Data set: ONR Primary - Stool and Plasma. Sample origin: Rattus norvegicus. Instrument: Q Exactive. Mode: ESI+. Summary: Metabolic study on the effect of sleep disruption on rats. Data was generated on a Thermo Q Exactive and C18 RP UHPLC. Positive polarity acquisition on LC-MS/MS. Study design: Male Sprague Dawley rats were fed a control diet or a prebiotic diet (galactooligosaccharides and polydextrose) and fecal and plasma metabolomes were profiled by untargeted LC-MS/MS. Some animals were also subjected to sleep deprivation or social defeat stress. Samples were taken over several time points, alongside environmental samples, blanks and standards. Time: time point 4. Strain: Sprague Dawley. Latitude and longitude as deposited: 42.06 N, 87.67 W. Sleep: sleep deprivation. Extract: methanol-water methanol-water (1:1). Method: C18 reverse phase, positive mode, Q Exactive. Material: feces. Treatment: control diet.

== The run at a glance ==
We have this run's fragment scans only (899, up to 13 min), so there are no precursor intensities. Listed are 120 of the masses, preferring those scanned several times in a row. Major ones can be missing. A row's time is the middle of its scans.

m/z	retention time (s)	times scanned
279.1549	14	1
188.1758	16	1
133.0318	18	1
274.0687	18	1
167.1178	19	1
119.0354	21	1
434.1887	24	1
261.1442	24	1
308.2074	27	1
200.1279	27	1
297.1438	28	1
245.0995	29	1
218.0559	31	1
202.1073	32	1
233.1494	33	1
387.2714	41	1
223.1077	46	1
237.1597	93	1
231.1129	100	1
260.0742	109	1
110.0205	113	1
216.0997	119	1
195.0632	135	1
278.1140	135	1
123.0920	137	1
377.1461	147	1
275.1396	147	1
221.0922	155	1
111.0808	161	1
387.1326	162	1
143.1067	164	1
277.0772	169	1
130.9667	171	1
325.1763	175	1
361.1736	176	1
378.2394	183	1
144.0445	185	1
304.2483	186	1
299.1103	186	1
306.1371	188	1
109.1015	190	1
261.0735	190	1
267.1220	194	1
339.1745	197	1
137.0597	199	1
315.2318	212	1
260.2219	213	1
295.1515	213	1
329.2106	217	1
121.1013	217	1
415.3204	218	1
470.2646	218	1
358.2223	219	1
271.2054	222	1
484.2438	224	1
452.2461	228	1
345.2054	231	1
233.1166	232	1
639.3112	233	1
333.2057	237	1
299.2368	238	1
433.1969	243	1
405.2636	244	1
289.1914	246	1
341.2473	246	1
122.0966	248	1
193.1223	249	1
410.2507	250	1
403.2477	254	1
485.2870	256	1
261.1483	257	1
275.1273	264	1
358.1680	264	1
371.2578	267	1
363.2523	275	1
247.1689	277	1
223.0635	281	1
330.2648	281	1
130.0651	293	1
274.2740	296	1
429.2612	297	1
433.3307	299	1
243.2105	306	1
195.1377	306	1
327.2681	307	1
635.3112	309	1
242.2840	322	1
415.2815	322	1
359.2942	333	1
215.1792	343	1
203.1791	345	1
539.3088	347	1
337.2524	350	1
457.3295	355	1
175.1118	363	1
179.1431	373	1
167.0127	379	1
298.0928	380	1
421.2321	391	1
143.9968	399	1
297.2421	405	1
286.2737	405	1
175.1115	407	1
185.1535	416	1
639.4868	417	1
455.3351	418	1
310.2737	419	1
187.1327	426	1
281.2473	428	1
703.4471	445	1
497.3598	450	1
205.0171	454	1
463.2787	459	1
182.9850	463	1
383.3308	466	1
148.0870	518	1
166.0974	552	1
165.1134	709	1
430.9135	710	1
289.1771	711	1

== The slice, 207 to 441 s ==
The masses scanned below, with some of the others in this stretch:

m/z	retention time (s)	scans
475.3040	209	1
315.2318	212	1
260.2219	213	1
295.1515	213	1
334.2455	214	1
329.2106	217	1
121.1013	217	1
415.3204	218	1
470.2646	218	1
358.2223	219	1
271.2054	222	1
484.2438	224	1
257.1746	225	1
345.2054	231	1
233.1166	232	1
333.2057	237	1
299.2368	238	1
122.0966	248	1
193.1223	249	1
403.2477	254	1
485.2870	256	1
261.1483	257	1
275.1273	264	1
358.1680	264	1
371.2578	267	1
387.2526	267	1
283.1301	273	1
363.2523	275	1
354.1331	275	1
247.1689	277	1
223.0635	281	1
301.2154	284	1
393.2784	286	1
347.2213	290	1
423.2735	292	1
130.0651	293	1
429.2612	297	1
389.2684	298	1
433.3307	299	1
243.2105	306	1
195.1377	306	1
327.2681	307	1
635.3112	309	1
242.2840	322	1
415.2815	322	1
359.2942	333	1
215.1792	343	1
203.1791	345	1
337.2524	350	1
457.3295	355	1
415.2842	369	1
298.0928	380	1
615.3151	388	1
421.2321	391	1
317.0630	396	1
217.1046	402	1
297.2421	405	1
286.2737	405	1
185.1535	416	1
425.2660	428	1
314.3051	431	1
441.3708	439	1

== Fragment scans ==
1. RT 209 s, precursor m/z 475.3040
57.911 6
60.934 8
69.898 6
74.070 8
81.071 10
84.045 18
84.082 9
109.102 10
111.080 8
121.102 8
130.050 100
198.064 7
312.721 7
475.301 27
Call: Small ions: 130.050 C5H8NO3+, 121.102 C9H13+, 111.080 C7H11O+, 109.102 C8H13+, 84.045 C4H6NO+. Commonly read as 84.045 (glutamate or glutamine fragment), though other structures fit.

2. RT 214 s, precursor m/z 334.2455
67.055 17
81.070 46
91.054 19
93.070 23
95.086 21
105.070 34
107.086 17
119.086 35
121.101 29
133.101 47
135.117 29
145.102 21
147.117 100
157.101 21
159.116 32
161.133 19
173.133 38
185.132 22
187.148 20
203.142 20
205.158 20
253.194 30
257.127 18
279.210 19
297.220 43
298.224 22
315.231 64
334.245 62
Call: Composition C21H33O3+; not identified further. The selected precursor is its M+1 isotope peak.

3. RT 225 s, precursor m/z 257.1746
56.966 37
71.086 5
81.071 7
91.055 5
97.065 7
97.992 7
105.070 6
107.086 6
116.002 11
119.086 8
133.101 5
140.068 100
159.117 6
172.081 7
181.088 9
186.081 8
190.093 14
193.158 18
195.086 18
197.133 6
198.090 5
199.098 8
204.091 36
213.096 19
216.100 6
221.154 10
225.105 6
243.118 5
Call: Composition C14H25O4+; not identified further. This scan alone may not settle the call. Much of the strong signal is not assigned to this ion.

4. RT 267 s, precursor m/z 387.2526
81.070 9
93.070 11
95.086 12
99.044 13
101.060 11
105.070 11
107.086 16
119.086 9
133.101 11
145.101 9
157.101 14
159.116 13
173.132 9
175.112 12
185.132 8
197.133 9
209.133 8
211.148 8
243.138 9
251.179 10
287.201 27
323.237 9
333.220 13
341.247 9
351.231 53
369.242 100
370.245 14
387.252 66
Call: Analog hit: Dehydrocholic acid | CC(CCC(=O)O)C1CCC2C3C(=O)CC4CC(=O)CCC4(C)C3CC(=O)C12C | [M+H-H2O]+ | delta +2.0157 | +H2. Ion formula C24H35O4+. Treat the relationship as a lead only.
Fragment ions: 387.252 = C24H35O4+ precursor; 369.242 = C24H33O3+; 351.231 = C24H31O2+; 341.247 = C23H33O2+; 323.237 = C23H31O+; 251.179 = C19H23+; 243.138 = C16H19O2+; 211.148 = C16H19+; 209.133 = C16H17+; 197.133 = C15H17+; 185.132 = C14H17+; 175.112 = C12H15O+; 173.132 = C13H17+; 159.116 = C12H15+; 157.101 = C12H13+; 145.101 = C11H13+; 133.101 = C10H13+; 119.086 = C9H11+; 107.086 = C8H11+; 105.070 = C8H9+; 101.060 = C5H9O2+; 99.044 = C5H7O2+; 95.086 = C7H11+; 93.070 = C7H9+

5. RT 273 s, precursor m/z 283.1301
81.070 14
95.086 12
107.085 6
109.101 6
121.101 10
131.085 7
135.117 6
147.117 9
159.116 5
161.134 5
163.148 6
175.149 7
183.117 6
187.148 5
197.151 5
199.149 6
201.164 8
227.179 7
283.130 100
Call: Composition C16H20NaO3+; not identified further. Another ion of the same compound would help confirm this.
Fragment ions: 283.130 = C16H20NaO3+ precursor; 199.149 = C15H19+; 187.148 = C14H19+; 183.117 = C14H15+; 175.149 = C13H19+; 163.148 = C12H19+; 161.134 = C12H17+; 159.116 = C12H15+; 147.117 = C11H15+; 135.117 = C10H15+; 131.085 = C10H11+; 121.101 = C9H13+; 109.101 = C8H13+; 107.085 = C8H11+; 95.086 = C7H11+; 81.070 = C6H9+

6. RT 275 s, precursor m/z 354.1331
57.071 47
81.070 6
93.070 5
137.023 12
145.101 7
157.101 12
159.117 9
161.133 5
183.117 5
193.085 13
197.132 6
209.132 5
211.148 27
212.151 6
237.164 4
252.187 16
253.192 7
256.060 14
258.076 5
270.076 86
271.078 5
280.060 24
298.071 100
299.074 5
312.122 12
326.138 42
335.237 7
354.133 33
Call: Composition C20H20NO5+; not identified further.
Fragment ions: 354.133 = C20H20NO5+ precursor; 298.071 = C16H12NO5+; 270.076 = C15H12NO4+; 258.076 = C14H12NO4+; 256.060 = C14H10NO4+; 209.132 = C16H17+; 193.085 = C11H13O3+; 183.117 = C14H15+; 159.117 = C12H15+; 157.101 = C12H13+; 145.101 = C11H13+; 137.023 = C7H5O3+; 93.070 = C7H9+; 81.070 = C6H9+; 57.071 = C4H9+

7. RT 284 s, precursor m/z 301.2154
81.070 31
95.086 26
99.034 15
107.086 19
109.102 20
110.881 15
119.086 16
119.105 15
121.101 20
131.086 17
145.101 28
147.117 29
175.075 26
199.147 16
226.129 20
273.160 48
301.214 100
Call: Best ion formula, uncertain: C20H29O2+. Likely class: Prenol lipids.
Fragment ions: 301.214 = C20H29O2+ precursor; 175.075 = C11H11O2+; 147.117 = C11H15+; 145.101 = C11H13+; 131.086 = C10H11+; 121.101 = C9H13+; 119.086 = C9H11+; 109.102 = C8H13+; 107.086 = C8H11+; 95.086 = C7H11+; 81.070 = C6H9+

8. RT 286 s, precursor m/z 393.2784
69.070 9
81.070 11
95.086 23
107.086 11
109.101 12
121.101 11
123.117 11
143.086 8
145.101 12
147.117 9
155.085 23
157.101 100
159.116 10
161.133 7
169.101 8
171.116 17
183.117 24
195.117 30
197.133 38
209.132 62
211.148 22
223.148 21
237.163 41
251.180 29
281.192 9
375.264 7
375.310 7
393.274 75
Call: Candidate ion formulas, none certain: C19H41N2O4S+, score 0.09. Small ions: 169.101 C13H13+, 161.133 C12H17+, 157.101 C12H13+, 155.085 C12H11+, 147.117 C11H15+, 145.101 C11H13+, 143.086 C11H11+, 123.117 C9H15+, 121.101 C9H13+, 109.101 C8H13+, 107.086 C8H11+, 95.086 C7H11+, 81.070 C6H9+, 69.070 C5H9+.

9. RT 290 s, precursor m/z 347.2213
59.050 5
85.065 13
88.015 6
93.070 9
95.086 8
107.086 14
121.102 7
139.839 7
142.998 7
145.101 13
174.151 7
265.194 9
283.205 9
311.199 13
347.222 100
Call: Composition C21H31O4+; not identified further. Likely class: Steroids and steroid derivatives.
Fragment ions: 347.222 = C21H31O4+ precursor; 145.101 = C11H13+; 121.102 = C9H13+; 107.086 = C8H11+; 95.086 = C7H11+; 93.070 = C7H9+; 85.065 = C5H9O+; 59.050 = C3H7O+

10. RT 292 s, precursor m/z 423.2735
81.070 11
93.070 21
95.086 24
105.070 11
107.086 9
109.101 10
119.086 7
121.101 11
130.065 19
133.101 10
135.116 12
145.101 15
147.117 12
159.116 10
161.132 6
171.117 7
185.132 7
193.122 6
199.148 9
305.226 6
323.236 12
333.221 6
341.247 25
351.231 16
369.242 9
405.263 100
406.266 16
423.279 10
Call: Ion C24H39O6+, likely [M+H]+ of C24H38O6; structure open.
Fragment ions: 423.279 = C24H39O6+ precursor; 405.263 = C24H37O5+; 341.247 = C23H33O2+; 333.221 = C24H29O+; 199.148 = C15H19+; 193.122 = C12H17O2+; 185.132 = C14H17+; 171.117 = C13H15+; 161.132 = C12H17+; 159.116 = C12H15+; 147.117 = C11H15+; 145.101 = C11H13+; 135.116 = C10H15+; 133.101 = C10H13+; 121.101 = C9H13+; 119.086 = C9H11+; 109.101 = C8H13+; 107.086 = C8H11+; 105.070 = C8H9+; 95.086 = C7H11+; 93.070 = C7H9+; 81.070 = C6H9+

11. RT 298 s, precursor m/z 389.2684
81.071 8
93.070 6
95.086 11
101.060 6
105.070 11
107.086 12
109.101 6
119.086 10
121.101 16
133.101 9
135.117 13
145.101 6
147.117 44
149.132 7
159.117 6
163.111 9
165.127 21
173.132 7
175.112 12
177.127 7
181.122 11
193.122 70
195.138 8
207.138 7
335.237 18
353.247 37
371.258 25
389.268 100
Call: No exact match. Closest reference: ChenoDeoxyCholic acid, CC(CCC(=O)O)C1CCC2C3C(O)CC4CC(O)CCC4(C)C3CCC12C ([M+H-H2O]+ 375.2894), shifted by +13.9793 (+O -H2). That gives C24H37O4+. The link is tentative.
Fragment ions: 389.268 = C24H37O4+ precursor; 371.258 = C24H35O3+; 353.247 = C24H33O2+; 335.237 = C24H31O+; 207.138 = C13H19O2+; 195.138 = C12H19O2+; 193.122 = C12H17O2+; 181.122 = C11H17O2+; 177.127 = C12H17O+; 175.112 = C12H15O+; 173.132 = C13H17+; 163.111 = C11H15O+; 159.117 = C12H15+; 149.132 = C11H17+; 147.117 = C11H15+; 145.101 = C11H13+; 135.117 = C10H15+; 133.101 = C10H13+; 121.101 = C9H13+; 119.086 = C9H11+; 109.101 = C8H13+; 107.086 = C8H11+; 105.070 = C8H9+; 101.060 = C5H9O2+; 95.086 = C7H11+; 93.070 = C7H9+; 81.071 = C6H9+

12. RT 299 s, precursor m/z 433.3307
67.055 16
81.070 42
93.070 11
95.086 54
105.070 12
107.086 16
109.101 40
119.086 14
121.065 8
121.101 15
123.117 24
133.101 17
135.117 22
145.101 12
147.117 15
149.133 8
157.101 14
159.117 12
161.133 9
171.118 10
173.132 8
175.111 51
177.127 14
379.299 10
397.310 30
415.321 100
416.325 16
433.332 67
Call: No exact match. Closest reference: Deoxycholic acid, CC(CCC(=O)O)C1CCC2C3CCC4CC(O)CCC4(C)C3CC(O)C12C ([M+H-H2O]+ 375.2894), shifted by +58.0419 (+C3H6O). Ion formula C27H45O4+. Treat the relationship as a lead only.
Fragment ions: 433.332 = C27H45O4+ precursor; 415.321 = C27H43O3+; 397.310 = C27H41O2+; 177.127 = C12H17O+; 173.132 = C13H17+; 161.133 = C12H17+; 159.117 = C12H15+; 157.101 = C12H13+; 149.133 = C11H17+; 147.117 = C11H15+; 145.101 = C11H13+; 135.117 = C10H15+; 133.101 = C10H13+; 123.117 = C9H15+; 121.101 = C9H13+; 119.086 = C9H11+; 109.101 = C8H13+; 107.086 = C8H11+; 105.070 = C8H9+; 95.086 = C7H11+; 93.070 = C7H9+; 81.070 = C6H9+; 67.055 = C5H7+

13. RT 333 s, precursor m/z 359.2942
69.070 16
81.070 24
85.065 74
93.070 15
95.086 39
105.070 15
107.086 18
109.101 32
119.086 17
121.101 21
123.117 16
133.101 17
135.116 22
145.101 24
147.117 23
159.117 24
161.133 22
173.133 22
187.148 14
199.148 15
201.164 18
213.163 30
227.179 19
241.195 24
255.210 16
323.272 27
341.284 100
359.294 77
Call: Composition C24H39O2+; not identified further. Likely class: Steroids and steroid derivatives.
Fragment ions: 359.294 = C24H39O2+ precursor; 341.284 = C24H37O+; 255.210 = C19H27+; 241.195 = C18H25+; 227.179 = C17H23+; 213.163 = C16H21+; 201.164 = C15H21+; 199.148 = C15H19+; 187.148 = C14H19+; 173.133 = C13H17+; 161.133 = C12H17+; 159.117 = C12H15+; 147.117 = C11H15+; 145.101 = C11H13+; 135.116 = C10H15+; 133.101 = C10H13+; 123.117 = C9H15+; 121.101 = C9H13+; 119.086 = C9H11+; 109.101 = C8H13+; 107.086 = C8H11+; 105.070 = C8H9+; 95.086 = C7H11+; 93.070 = C7H9+; 85.065 = C5H9O+; 81.070 = C6H9+; 69.070 = C5H9+
Possible structures (probability): CC(CCCO)C1CCC2=C3CCC4CC(O)CCC4(C)C3CC(O)C21C as [M+H-H2O]+: 17%; 5beta-Cholane-3alpha,7alpha,12alpha,24-tetrol, CC(CCCO)C1CCC2C3C(O)CC4CC(O)CCC4(C)C3CC(O)C12C as [M+H-2H2O]+: 7%; none of these: 76%

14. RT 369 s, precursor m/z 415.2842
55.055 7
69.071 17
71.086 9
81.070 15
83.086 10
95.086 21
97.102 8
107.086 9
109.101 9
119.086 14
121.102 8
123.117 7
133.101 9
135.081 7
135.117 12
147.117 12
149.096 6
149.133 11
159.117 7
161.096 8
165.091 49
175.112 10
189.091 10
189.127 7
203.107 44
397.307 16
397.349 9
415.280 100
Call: Candidate ion formulas, none certain: C26H39O4+, score 0.82. Assuming C26H39O4+: assigned ions: 203.107 C13H15O2+, 189.091 C12H13O2+, 175.112 C12H15O+, 165.091 C10H13O2+, 161.096 C11H13O+, 159.117 C12H15+, 149.133 C11H17+, 149.096 C10H13O+, 147.117 C11H15+, 135.117 C10H15+, 135.081 C9H11O+, 133.101 C10H13+, 123.117 C9H15+, 121.102 C9H13+, 119.086 C9H11+, 109.101 C8H13+, 107.086 C8H11+, 97.102 C7H13+, 95.086 C7H11+, 83.086 C6H11+, 81.070 C6H9+, 71.086 C5H11+, 69.071 C5H9+, 55.055 C4H7+.

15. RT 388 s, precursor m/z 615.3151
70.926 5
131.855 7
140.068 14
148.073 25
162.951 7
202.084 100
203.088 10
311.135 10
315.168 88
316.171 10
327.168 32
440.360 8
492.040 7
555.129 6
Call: Ion C33H44N4NaO6+, likely [M+Na]+ of C33H44N4O6; structure open. Likely class: Tetrapyrroles and derivatives.
Fragment ions: 327.168 = C17H24N2NaO3+; 315.168 = C16H24N2NaO3+; 311.135 = C13H19N4O5+; 202.084 = C10H13NNaO2+; 148.073 = C7H11NNaO+; 140.068 = C5H11NNaO2+
Possible structures for C33H44N4O6 [M+Na]+ (probability): C=CC1=C(C)C(Cc2[nH]c(CC3=C(CCC(=O)O)C(C)C(=CC4NC(=O)C(C)C4CC)N3)c(CCC(=O)O)c2C)NC1=O: 14%; none of these: 86%

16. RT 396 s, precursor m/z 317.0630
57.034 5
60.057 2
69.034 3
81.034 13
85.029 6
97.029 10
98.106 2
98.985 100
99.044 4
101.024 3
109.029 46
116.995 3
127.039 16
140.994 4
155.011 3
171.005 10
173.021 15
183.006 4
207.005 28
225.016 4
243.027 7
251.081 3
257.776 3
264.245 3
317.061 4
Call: Composition C9H18O10P+; not identified further.
Fragment ions: 317.061 = C9H18O10P+ precursor; 243.027 = C6H12O8P+; 207.005 = C6H8O6P+; 173.021 = C3H10O6P+; 171.005 = C3H8O6P+; 127.039 = C6H7O3+; 109.029 = C6H5O2+; 98.985 = H4O4P+; 97.029 = C5H5O2+; 85.029 = C4H5O2+; 81.034 = C5H5O+; 57.034 = C3H5O+

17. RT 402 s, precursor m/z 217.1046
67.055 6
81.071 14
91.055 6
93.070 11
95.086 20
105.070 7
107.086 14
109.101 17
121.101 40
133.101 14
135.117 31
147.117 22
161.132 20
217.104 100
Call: Formula only (level 4): ion C14H17S+; adduct uncertain.
Fragment ions: 217.104 = C14H17S+ precursor; 147.117 = C11H15+; 135.117 = C10H15+; 133.101 = C10H13+; 121.101 = C9H13+; 109.101 = C8H13+; 107.086 = C8H11+; 105.070 = C8H9+; 95.086 = C7H11+; 93.070 = C7H9+; 91.055 = C7H7+; 81.071 = C6H9+; 67.055 = C5H7+

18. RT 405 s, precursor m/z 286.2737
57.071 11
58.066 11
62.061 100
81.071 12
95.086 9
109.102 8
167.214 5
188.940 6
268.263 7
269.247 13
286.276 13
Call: [M+H]+ of NAE 15:0, C17H35NO2 (rule-based lipid annotation). Branching and the place of the chain on the backbone are not determined.
Fragment ions: 286.276 = C17H36NO2+ precursor; 269.247 = C17H33O2+; 109.102 = C8H13+; 95.086 = C7H11+; 81.071 = C6H9+; 62.061 = C2H8NO+; 58.066 = C3H8N+; 57.071 = C4H9+

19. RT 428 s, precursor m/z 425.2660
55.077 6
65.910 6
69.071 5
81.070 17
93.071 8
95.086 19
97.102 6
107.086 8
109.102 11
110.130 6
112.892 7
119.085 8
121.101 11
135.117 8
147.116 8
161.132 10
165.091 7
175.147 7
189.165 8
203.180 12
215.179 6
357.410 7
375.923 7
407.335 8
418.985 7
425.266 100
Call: Best ion formula, uncertain: C25H38NaO4+.
Fragment ions: 425.266 = C25H38NaO4+ precursor; 215.179 = C16H23+; 203.180 = C15H23+; 189.165 = C14H21+; 175.147 = C13H19+; 165.091 = C10H13O2+; 161.132 = C12H17+; 147.116 = C11H15+; 135.117 = C10H15+; 121.101 = C9H13+; 119.085 = C9H11+; 109.102 = C8H13+; 107.086 = C8H11+; 97.102 = C7H13+; 95.086 = C7H11+; 93.071 = C7H9+; 81.070 = C6H9+; 69.071 = C5H9+

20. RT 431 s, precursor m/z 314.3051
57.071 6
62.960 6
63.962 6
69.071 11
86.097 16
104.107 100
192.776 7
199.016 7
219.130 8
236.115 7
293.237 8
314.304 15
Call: Best ion formula, uncertain: C19H40NO2+. This scan alone may not settle the call.
Fragment ions: 314.304 = C19H40NO2+ precursor; 104.107 = C5H14NO+; 86.097 = C5H12N+; 69.071 = C5H9+; 57.071 = C4H9+
Possible structures for C19H39NO2 [M+H]+ (probability): N-[(2R)-1-hydroxy-3-methylbutan-2-yl]tetradecanamide, CCCCCCCCCCCCCC(=O)NC(CO)C(C)C: 14%; none of these: 86%

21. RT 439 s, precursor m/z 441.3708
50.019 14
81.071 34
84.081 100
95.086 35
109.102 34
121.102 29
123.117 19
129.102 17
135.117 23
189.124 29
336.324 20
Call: Small ions: 135.117 C10H15+, 129.102 C6H13N2O+, 123.117 C9H15+, 121.102 C9H13+, 109.102 C8H13+, 95.086 C7H11+, 84.081 C5H10N+. Commonly read as 84.081 (lysine or pipecolate immonium), though other structures fit.

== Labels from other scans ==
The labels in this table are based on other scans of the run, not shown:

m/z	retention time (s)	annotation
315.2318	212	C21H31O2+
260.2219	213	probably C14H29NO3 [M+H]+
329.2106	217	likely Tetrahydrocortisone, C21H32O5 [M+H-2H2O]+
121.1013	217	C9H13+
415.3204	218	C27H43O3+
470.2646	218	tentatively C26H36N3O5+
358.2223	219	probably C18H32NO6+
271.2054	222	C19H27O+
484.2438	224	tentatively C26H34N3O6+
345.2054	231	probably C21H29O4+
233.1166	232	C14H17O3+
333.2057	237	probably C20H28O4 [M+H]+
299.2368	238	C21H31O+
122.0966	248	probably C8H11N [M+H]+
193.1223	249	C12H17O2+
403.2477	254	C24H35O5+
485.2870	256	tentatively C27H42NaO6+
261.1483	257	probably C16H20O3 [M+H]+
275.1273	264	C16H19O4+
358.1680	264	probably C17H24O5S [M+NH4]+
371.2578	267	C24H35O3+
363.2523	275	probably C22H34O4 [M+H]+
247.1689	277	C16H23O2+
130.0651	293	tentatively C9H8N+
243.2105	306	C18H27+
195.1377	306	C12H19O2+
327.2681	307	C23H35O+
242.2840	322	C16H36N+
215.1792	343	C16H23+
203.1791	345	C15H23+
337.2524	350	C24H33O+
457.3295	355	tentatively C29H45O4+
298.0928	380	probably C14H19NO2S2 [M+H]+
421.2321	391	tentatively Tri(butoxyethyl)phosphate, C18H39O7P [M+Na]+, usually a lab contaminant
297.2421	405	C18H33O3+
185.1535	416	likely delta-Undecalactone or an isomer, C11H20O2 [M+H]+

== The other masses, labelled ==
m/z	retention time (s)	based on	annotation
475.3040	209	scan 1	unlabelled
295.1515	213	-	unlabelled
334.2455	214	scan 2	perhaps an isotope peak of C21H33O3+
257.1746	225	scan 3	probably C14H25O4+ (the spectrum may be mixed)
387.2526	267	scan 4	C24H35O4+
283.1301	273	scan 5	probably C16H20NaO3+
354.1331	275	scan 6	C20H20NO5+
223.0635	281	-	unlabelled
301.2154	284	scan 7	tentatively C20H29O2+
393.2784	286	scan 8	unlabelled
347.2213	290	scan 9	C21H31O4+
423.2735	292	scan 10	probably C24H38O6 [M+H]+
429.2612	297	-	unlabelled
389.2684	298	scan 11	C24H37O4+
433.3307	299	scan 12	C27H45O4+
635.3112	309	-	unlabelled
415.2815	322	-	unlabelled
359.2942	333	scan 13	C24H39O2+
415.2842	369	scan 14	unlabelled
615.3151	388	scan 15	probably C33H44N4O6 [M+Na]+
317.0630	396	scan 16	C9H18O10P+
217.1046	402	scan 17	C14H17S+
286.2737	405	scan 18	NAE 15:0, C17H35NO2 [M+H]+
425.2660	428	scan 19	tentatively C25H38NaO4+
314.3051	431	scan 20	tentatively C19H40NO2+
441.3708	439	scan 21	unlabelled